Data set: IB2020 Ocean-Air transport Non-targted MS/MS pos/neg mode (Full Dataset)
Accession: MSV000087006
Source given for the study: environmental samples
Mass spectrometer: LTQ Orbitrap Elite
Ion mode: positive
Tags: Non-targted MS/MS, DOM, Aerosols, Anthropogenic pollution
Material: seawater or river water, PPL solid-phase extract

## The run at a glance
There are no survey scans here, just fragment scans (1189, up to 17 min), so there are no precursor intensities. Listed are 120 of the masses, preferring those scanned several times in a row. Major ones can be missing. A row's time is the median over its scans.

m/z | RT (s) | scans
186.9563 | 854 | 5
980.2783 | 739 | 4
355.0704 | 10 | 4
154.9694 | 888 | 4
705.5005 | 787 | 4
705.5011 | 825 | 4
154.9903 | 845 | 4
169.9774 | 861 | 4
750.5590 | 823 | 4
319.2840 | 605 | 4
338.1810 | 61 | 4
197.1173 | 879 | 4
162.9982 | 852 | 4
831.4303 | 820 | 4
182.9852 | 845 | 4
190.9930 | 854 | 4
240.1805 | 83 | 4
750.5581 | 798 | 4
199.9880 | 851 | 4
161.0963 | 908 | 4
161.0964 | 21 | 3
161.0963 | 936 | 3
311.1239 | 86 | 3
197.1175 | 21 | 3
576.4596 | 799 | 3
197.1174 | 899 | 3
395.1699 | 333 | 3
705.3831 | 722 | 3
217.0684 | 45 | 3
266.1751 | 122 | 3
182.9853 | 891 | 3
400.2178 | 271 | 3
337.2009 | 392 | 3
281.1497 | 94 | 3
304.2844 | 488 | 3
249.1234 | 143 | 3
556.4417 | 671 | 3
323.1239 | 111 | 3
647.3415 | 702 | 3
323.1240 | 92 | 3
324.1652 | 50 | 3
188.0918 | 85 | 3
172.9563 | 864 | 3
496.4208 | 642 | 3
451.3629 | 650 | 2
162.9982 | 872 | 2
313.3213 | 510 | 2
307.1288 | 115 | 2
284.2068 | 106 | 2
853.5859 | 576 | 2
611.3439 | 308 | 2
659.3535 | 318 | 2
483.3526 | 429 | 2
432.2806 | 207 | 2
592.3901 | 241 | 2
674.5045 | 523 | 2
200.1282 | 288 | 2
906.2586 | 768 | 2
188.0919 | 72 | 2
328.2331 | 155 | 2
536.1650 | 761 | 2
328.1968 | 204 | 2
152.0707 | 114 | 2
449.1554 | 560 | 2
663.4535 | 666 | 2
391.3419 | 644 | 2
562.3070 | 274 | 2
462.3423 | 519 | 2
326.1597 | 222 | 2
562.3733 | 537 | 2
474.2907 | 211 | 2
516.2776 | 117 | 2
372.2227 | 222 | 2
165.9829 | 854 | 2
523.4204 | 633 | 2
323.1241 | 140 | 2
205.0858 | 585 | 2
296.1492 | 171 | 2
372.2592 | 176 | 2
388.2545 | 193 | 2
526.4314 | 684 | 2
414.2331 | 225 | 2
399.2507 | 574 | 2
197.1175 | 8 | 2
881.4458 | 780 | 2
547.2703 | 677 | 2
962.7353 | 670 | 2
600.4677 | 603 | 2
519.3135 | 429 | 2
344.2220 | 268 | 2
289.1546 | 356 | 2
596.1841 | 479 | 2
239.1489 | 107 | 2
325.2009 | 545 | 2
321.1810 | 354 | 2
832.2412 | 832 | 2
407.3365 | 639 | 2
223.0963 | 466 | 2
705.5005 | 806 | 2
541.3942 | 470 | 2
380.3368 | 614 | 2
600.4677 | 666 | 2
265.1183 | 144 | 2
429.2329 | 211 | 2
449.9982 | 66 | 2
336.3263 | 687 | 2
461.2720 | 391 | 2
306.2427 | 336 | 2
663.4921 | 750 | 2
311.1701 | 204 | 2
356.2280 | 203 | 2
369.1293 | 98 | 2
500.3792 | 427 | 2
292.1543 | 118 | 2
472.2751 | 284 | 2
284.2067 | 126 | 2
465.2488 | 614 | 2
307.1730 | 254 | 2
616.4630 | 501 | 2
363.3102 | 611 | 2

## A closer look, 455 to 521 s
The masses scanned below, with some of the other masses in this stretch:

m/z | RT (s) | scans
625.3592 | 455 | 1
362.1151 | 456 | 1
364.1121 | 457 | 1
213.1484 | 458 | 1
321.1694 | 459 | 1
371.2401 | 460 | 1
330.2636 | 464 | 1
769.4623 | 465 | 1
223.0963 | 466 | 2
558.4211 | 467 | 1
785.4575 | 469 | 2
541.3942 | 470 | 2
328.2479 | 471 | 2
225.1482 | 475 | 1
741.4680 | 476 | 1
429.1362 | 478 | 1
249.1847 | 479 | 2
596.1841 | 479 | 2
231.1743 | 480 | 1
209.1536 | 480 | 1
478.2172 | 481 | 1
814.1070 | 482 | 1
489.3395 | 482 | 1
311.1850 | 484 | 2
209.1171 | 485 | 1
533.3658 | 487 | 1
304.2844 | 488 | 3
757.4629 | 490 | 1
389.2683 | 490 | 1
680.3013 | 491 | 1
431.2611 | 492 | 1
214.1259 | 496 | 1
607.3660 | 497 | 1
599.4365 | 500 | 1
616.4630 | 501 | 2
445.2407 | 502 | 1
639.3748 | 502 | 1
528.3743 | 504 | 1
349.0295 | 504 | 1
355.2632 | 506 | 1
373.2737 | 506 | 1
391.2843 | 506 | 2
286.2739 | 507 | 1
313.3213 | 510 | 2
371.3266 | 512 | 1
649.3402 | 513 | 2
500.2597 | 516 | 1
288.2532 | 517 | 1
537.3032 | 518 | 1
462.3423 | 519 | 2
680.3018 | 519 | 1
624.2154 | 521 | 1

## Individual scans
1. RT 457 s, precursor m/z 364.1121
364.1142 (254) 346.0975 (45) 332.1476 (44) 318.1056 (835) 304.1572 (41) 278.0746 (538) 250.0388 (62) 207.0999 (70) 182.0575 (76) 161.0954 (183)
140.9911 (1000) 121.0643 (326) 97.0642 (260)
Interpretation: Best ion formula, uncertain: C19H21ClNO4+. The selected precursor is its M+2 isotope peak.

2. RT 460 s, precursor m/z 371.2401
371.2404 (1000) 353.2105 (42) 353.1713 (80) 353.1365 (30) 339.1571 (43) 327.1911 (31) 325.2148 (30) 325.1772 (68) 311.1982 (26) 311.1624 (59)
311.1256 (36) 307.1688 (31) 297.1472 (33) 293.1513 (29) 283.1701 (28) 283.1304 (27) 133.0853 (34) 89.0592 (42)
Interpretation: Best ion formula, uncertain: C18H36NaO6+. This ion alone may not settle the call.

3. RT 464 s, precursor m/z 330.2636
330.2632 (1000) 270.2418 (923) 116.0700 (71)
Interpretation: Likely formula C18H35NO4 ([M+H]+, ion C18H36NO4+). (p = 0.97).
Peak assignments:
  116.0700 = C5H10NO2+
  270.2418 = C16H32NO2+ (loss of C2H4O2)
  330.2632 = precursor

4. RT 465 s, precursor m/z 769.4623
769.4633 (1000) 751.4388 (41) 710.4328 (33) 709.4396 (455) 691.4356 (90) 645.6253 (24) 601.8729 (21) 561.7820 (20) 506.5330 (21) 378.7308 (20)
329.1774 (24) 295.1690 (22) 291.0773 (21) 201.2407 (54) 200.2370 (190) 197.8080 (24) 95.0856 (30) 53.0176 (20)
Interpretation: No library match. No formula scored well. Neutral losses: C2H4O2 to 709.4396. Small ions: 95.0856 C7H11+.

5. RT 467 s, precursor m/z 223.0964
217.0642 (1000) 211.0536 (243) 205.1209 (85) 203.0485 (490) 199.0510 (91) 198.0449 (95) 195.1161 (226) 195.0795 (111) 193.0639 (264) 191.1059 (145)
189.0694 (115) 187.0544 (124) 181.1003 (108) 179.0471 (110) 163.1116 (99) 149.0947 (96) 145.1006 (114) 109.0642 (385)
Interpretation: Composition C12H15O4+; not identified further. This scan alone may not settle the call.

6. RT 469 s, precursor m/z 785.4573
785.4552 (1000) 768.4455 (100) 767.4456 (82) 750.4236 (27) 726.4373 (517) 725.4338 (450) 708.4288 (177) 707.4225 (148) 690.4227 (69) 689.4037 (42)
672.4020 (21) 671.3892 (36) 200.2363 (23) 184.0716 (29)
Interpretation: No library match. No formula scored well. Neutral losses: H2O to 767.4456, C2H4O2 to 725.4338.

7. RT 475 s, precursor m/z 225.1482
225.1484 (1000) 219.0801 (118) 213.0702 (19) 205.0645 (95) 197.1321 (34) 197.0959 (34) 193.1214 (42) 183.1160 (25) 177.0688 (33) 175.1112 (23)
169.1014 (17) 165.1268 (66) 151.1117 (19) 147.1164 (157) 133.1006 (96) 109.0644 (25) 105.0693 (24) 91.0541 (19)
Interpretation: Likely formula C13H20O3 ([M+H]+, ion C13H21O3+). (p = 0.80).
Peak assignments:
  91.0541 = C7H7+
  105.0693 = C8H9+
  109.0644 = C7H9O+
  133.1006 = C10H13+ (loss of C3H8O3)
  147.1164 = C11H15+ (loss of C2H6O3)
  151.1117 = C10H15O+ (loss of C3H6O2)
  165.1268 = C11H17O+ (loss of C2H4O2)
  175.1112 = C12H15O+
  193.1214 = C12H17O2+ (loss of CH4O)
  225.1484 = precursor
Structure candidates for C13H20O3 [M+H]+, most likely first:
  25% Methyl jasmonate, CCC=CCC1C(=O)CCC1CC(=O)OC
  5% CCC=CCC12OC1CCC2CC(=O)OC
  70% not listed

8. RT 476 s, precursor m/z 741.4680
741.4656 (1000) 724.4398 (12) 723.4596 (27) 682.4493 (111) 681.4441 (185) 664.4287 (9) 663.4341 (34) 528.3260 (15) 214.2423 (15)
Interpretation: Best ion formula, uncertain: C45H66NaO7+. This scan alone may not settle the call.

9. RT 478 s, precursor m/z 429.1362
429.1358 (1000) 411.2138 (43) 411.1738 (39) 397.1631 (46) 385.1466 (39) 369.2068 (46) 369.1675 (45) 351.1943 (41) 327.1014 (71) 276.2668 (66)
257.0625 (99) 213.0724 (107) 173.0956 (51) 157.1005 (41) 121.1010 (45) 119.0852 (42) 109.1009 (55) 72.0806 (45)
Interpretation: Best ion formula, uncertain: C17H26NaO11+. This scan alone may not settle the call. (p = 0.79).
Peak assignments:
  109.1009 = C8H13+
  119.0852 = C9H11+
  121.1010 = C9H13+
  157.1005 = C12H13+
  173.0956 = C12H13O+
  213.0724 = C8H14NaO5+
  257.0625 = C9H14NaO7+
  385.1466 = C16H26NaO9+ (loss of CO2)
  429.1358 = precursor

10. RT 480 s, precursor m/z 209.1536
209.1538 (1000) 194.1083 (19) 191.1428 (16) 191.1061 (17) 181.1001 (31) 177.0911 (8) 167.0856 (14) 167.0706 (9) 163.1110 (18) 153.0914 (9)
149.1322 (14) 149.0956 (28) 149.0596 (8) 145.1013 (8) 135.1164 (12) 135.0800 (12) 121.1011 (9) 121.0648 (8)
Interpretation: Likely formula C13H20O2 ([M+H]+, ion C13H21O2+). (p = 0.82).
Peak assignments:
  121.0648 = C8H9O+ (loss of C5H12O)
  121.1011 = C9H13+ (loss of C4H8O2)
  135.0800 = C9H11O+ (loss of C4H10O)
  135.1164 = C10H15+ (loss of C3H6O2)
  145.1013 = C11H13+
  149.0956 = C10H13O+ (loss of C3H8O)
  149.1322 = C11H17+ (loss of C2H4O2)
  153.0914 = C9H13O2+ (loss of C4H8)
  163.1110 = C11H15O+ (loss of C2H6O)
  191.1428 = C13H19O+ (loss of H2O)
  209.1538 = precursor

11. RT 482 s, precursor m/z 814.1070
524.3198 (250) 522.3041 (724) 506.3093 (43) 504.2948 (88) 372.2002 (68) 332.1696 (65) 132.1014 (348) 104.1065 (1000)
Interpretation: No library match. No formula scored well. Small ions: 132.1014 C6H14NO2+, 104.1065 C5H14NO+.

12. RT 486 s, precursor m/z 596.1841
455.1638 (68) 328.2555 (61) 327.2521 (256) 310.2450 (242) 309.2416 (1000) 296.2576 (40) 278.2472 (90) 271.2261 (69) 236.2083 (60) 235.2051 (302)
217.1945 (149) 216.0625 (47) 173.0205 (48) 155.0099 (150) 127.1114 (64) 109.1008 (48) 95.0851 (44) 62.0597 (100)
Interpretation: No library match. No formula scored well. Small ions: 127.1114 C8H15O+, 62.0597 C2H8NO+.

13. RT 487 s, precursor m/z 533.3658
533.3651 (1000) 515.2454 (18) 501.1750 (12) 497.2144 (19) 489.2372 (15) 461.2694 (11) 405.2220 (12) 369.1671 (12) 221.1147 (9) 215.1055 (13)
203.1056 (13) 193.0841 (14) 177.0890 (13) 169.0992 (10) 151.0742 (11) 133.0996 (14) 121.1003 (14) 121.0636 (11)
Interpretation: Likely formula C26H54O9 ([M+Na]+, ion C26H54NaO9+). This ion alone may not settle the call. (p = 0.89).
Peak assignments:
  121.0636 = C8H9O+
  121.1003 = C9H13+
  151.0742 = C9H11O2+
  203.1056 = C13H15O2+
  215.1055 = C14H15O2+
  461.2694 = C21H42NaO9+ (loss of C5H12)
  533.3651 = precursor

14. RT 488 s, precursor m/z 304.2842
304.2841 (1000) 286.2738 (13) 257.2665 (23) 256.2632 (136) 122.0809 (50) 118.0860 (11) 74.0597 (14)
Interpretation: Tentatively N,N-bis(2-hydroxyethyl)tridecan-1-amine oxide, CCCCCCCCCCCCC[N+]([O-])(CCO)CCO or a related isomer (C17H37NO3, [M+H]+). (p = 0.69). Class: Organonitrogen compounds.
Peak assignments:
  74.0597 = C3H8NO+
  118.0860 = C5H12NO2+
  122.0809 = C4H12NO3+
  256.2632 = C16H34NO+ (loss of CH4O2)
  286.2738 = C17H36NO2+ (loss of H2O)
  304.2841 = precursor

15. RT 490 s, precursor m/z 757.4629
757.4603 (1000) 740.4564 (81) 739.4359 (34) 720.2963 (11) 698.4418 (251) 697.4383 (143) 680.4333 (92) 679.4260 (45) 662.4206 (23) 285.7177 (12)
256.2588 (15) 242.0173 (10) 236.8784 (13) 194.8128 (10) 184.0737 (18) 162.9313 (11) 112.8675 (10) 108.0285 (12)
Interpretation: Best ion formula, uncertain: C42H65N2O10+. This scan alone may not settle the call. (p = 0.85).
Peak assignments:
  108.0285 = C2H6NO4+
  679.4260 = C37H61NO10+•
  680.4333 = C37H62NO10+ (loss of C5H3N)
  697.4383 = C40H61N2O8+ (loss of C2H4O2)
  740.4564 = C42H64N2O9+•
  757.4603 = precursor

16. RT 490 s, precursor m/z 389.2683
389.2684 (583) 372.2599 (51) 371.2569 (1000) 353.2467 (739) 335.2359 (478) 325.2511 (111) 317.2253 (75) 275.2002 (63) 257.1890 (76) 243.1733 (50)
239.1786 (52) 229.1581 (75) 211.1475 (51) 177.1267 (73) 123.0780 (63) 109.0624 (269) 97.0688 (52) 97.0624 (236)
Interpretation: Tentatively 12beta-Hydroxy-3-oxochol-4-en-24-oic Acid, CC(CCC(=O)O)C1CCC2C3CCC4=CC(=O)CCC4(C)C3CC(O)C12C or a related isomer (C24H36O4, [M+H]+). (p = 0.51). Class: Steroids and steroid derivatives.
Peak assignments:
  177.1267 = C12H17O+
  211.1475 = C16H19+
  229.1581 = C16H21O+
  239.1786 = C18H23+
  243.1733 = C17H23O+
  257.1890 = C18H25O+
  275.2002 = C18H27O2+
  317.2253 = C24H29+
  325.2511 = C23H33O+ (loss of CH2O2 + H2O)
  335.2359 = C24H31O+ (loss of 3 H2O)
  353.2467 = C24H33O2+ (loss of 2 H2O)
  371.2569 = C24H35O3+ (loss of H2O)
  389.2684 = precursor
Structure candidates for C24H36O4 [M+H]+, most likely first:
  34% 12beta-Hydroxy-3-oxochol-4-en-24-oic Acid, CC(CCC(=O)O)C1CCC2C3CCC4=CC(=O)CCC4(C)C3CC(O)C12C
  5% 6beta-Hydroxy-3-oxochol-4-en-24-oic Acid, CC(CCC(=O)O)C1CCC2C3CC(O)C4=CC(=O)CCC4(C)C3CCC12C
  61% not listed

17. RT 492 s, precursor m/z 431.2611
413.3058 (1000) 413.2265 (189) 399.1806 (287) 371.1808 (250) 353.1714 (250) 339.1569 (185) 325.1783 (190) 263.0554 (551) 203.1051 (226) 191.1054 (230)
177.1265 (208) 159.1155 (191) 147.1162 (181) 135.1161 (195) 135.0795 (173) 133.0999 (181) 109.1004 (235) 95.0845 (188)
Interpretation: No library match. No formula scored well. Small ions: 147.1162 C11H15+, 135.1161 C10H15+, 109.1004 C8H13+.

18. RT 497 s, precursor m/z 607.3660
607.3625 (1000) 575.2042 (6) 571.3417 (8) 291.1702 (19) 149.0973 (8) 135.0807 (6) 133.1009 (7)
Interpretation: [M+Na]+ of C28H56O12; best candidate, uncertain: CCCCCCCC(=O)OCCOCCOCCOCCOCCOCCOCCOCCOCCOCCO. This ion alone may not settle the call. (p = 0.52).
Peak assignments:
  133.1009 = C10H13+
  135.0807 = C9H11O+
  607.3625 = precursor

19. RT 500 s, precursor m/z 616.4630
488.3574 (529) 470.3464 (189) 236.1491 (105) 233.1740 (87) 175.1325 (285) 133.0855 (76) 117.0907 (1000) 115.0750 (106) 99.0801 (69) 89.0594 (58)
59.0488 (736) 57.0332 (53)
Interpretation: [M+NH4]+ of C30H62O11, probably PPG (10), CC(O)COC(C)COC(C)COC(C)COC(C)COC(C)COC(C)COC(C)COC(C)COC(C)CO. (p = 0.87).
Peak assignments:
  57.0332 = C3H5O+
  59.0488 = C3H7O+
  89.0594 = C4H9O2+
  99.0801 = C6H11O+
  115.0750 = C6H11O2+
  117.0907 = C6H13O2+
  133.0855 = C6H13O3+
  175.1325 = C9H19O3+
  233.1740 = C12H25O4+
  236.1491 = C10H22NO5+
Structure candidates for C30H62O11 [M+NH4]+, most likely first:
  87% PPG (10), CC(O)COC(C)COC(C)COC(C)COC(C)COC(C)COC(C)COC(C)COC(C)COC(C)CO
  4% CC(O)COC(C)COC(C)COC(C)COC(C)COCC(C)OCC(C)OCC(C)OCC(C)OCC(C)O
  9% not listed

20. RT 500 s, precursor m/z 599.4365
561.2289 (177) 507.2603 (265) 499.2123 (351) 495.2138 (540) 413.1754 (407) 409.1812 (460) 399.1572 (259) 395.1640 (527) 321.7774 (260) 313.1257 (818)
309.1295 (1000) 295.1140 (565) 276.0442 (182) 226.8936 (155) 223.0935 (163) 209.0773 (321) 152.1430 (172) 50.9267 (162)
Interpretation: Best ion formula, uncertain: C30H63O11+. This scan alone may not settle the call.

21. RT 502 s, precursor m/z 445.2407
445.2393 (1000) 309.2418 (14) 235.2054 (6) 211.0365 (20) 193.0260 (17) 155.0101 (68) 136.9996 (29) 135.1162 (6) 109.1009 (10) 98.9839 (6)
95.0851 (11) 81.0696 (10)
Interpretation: Likely formula C20H38O9 ([M+Na]+, ion C20H38NaO9+). This ion alone may not settle the call. (p = 0.70).
Peak assignments:
  81.0696 = C6H9+
  95.0851 = C7H11+
  109.1009 = C8H13+
  135.1162 = C10H15+
  235.2054 = C16H27O+
  309.2418 = C19H33O3+
  445.2393 = precursor

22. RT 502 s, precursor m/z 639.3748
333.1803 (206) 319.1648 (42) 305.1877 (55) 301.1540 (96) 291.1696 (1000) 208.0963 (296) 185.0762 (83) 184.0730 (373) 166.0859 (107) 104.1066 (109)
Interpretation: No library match. No formula scored well. Small ions: 166.0859 C9H12NO2+, 104.1066 C5H14NO+.

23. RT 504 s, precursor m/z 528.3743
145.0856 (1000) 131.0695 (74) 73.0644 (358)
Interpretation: Likely formula C25H50O10 ([M+NH4]+, ion C25H54NO10+). (p = 0.82).
Peak assignments:
  73.0644 = C4H9O+
  131.0695 = C6H11O3+
  145.0856 = C7H13O3+

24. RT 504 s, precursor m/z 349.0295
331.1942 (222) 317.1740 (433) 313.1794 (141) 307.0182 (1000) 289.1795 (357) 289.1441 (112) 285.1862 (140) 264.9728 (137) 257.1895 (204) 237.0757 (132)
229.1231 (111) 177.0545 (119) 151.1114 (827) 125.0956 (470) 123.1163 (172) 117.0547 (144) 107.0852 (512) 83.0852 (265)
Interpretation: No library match. Formula candidates: C10H15NaO10P+, score 0.30. Neutral losses: C2H2O to 307.0182. Small ions: 125.0956 C8H13O+, 123.1163 C9H15+, 117.0547 C5H9O3+, 107.0852 C8H11+, 83.0852 C6H11+.

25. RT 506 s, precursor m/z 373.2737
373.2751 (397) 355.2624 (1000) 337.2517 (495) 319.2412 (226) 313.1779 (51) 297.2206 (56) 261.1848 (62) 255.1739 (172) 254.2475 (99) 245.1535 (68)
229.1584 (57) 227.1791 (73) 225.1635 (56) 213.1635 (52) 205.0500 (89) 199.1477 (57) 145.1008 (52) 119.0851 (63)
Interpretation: Composition C24H37O3+; not identified further. (p = 1.00). Class: Steroids and steroid derivatives.
Peak assignments:
  119.0851 = C9H11+
  145.1008 = C11H13+
  199.1477 = C15H19+
  213.1635 = C16H21+
  225.1635 = C17H21+
  227.1791 = C17H23+
  229.1584 = C16H21O+
  245.1535 = C16H21O2+
  255.1739 = C18H23O+
  261.1848 = C17H25O2+
  297.2206 = C21H29O+ (loss of C3H8O2)
  319.2412 = C24H31+ (loss of 3 H2O)
  337.2517 = C24H33O+ (loss of 2 H2O)
  355.2624 = C24H35O2+ (loss of H2O)
  373.2751 = precursor

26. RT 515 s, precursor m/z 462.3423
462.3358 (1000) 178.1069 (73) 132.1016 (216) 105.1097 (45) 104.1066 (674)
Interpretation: Tentatively LDGCC 14:0, CCCCCCCCCCCCCC(=O)OCC(O)COC(OCC[N+](C)(C)C)C(=O)[O-] or a related isomer (C24H47NO7, [M+H]+). (p = 0.63).
Peak assignments:
  104.1066 = C5H14NO+
  132.1016 = C6H14NO2+
  178.1069 = C7H16NO4+
  462.3358 = precursor

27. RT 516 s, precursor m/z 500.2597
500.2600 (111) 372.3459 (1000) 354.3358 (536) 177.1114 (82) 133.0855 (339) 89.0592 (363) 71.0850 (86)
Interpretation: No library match. No formula scored well. Small ions: 133.0855 C6H13O3+, 89.0592 C4H9O2+, 71.0850 C5H11+.

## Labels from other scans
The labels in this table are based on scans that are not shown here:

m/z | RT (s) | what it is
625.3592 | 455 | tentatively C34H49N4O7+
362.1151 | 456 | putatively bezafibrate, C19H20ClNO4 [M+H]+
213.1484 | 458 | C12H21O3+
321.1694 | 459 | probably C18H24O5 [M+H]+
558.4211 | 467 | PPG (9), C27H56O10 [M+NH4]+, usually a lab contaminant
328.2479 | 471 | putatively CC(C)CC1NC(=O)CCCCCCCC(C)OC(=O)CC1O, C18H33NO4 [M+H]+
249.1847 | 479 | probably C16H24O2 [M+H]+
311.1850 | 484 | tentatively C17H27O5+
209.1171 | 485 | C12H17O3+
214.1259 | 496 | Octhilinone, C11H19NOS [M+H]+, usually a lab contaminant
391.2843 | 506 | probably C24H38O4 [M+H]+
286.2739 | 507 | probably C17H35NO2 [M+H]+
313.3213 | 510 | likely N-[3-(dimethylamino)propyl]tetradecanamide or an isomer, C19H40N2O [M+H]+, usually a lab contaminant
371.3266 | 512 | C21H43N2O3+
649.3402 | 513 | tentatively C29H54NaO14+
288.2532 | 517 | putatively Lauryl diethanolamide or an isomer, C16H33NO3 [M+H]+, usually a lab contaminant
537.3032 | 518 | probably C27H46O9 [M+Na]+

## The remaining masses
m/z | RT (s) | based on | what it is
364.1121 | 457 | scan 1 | perhaps an isotope peak of C19H21ClNO4+
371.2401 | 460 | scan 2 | tentatively C18H36NaO6+
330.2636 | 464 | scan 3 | probably C18H35NO4 [M+H]+
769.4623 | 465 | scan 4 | unknown
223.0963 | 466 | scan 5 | probably C12H15O4+
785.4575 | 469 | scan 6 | unknown
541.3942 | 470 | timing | probably [M+H]+ of the molecule that gives 558.4211 (PPG (9)), usually a lab contaminant
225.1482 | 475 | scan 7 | probably C13H20O3 [M+H]+
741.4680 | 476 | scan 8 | tentatively C45H66NaO7+
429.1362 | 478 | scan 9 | tentatively C17H26NaO11+
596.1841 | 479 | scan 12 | unknown
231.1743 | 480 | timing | probably [M+H-H2O]+ of the molecule that gives 249.1847 (C16H24O2)
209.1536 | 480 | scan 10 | probably C13H20O2 [M+H]+
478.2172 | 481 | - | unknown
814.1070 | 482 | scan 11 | unknown
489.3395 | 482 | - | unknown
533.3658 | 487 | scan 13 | probably C26H54O9 [M+Na]+
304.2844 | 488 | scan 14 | tentatively N,N-bis(2-hydroxyethyl)tridecan-1-amine oxide or an isomer, C17H37NO3 [M+H]+, usually a lab contaminant
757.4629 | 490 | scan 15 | tentatively C42H65N2O10+
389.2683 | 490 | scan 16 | tentatively 12beta-Hydroxy-3-oxochol-4-en-24-oic Acid or an isomer, C24H36O4 [M+H]+
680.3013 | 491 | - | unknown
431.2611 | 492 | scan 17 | unknown
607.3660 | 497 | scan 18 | tentatively CCCCCCCC(=O)OCCOCCOCCOCCOCCOCCOCCOCCOCCOCCO, C28H56O12 [M+Na]+, usually a lab contaminant
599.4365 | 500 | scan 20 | tentatively C30H63O11+
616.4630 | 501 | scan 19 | likely PPG (10), C30H62O11 [M+NH4]+, usually a lab contaminant
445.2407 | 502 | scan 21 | probably C20H38O9 [M+Na]+
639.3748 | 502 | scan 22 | unknown
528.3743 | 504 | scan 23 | probably C25H50O10 [M+NH4]+
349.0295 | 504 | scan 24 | unknown
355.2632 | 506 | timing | probably [M+H-2H2O]+ of the molecule that gives 391.2843 (C24H38O4)
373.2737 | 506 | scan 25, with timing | probably [M+H-H2O]+ of the molecule that gives 391.2843 (C24H38O4)
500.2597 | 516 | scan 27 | unknown
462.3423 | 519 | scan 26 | tentatively LDGCC 14:0 or an isomer, C24H47NO7 [M+H]+
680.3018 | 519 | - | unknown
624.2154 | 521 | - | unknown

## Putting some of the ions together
- At 467 s, 2 masses probably come from one molecule, PPG (9) (C27H56O10), usually a lab contaminant: 558.4211 [M+NH4]+ and 541.3942 [M+H]+.
- At 479 s, 2 masses probably come from one molecule, C16H24O2: 249.1847 [M+H]+ and 231.1743 [M+H-H2O]+.
- At 506 s, 3 masses probably come from one molecule, C24H38O4: 391.2843 [M+H]+, 373.2737 [M+H-H2O]+ and 355.2632 [M+H-2H2O]+.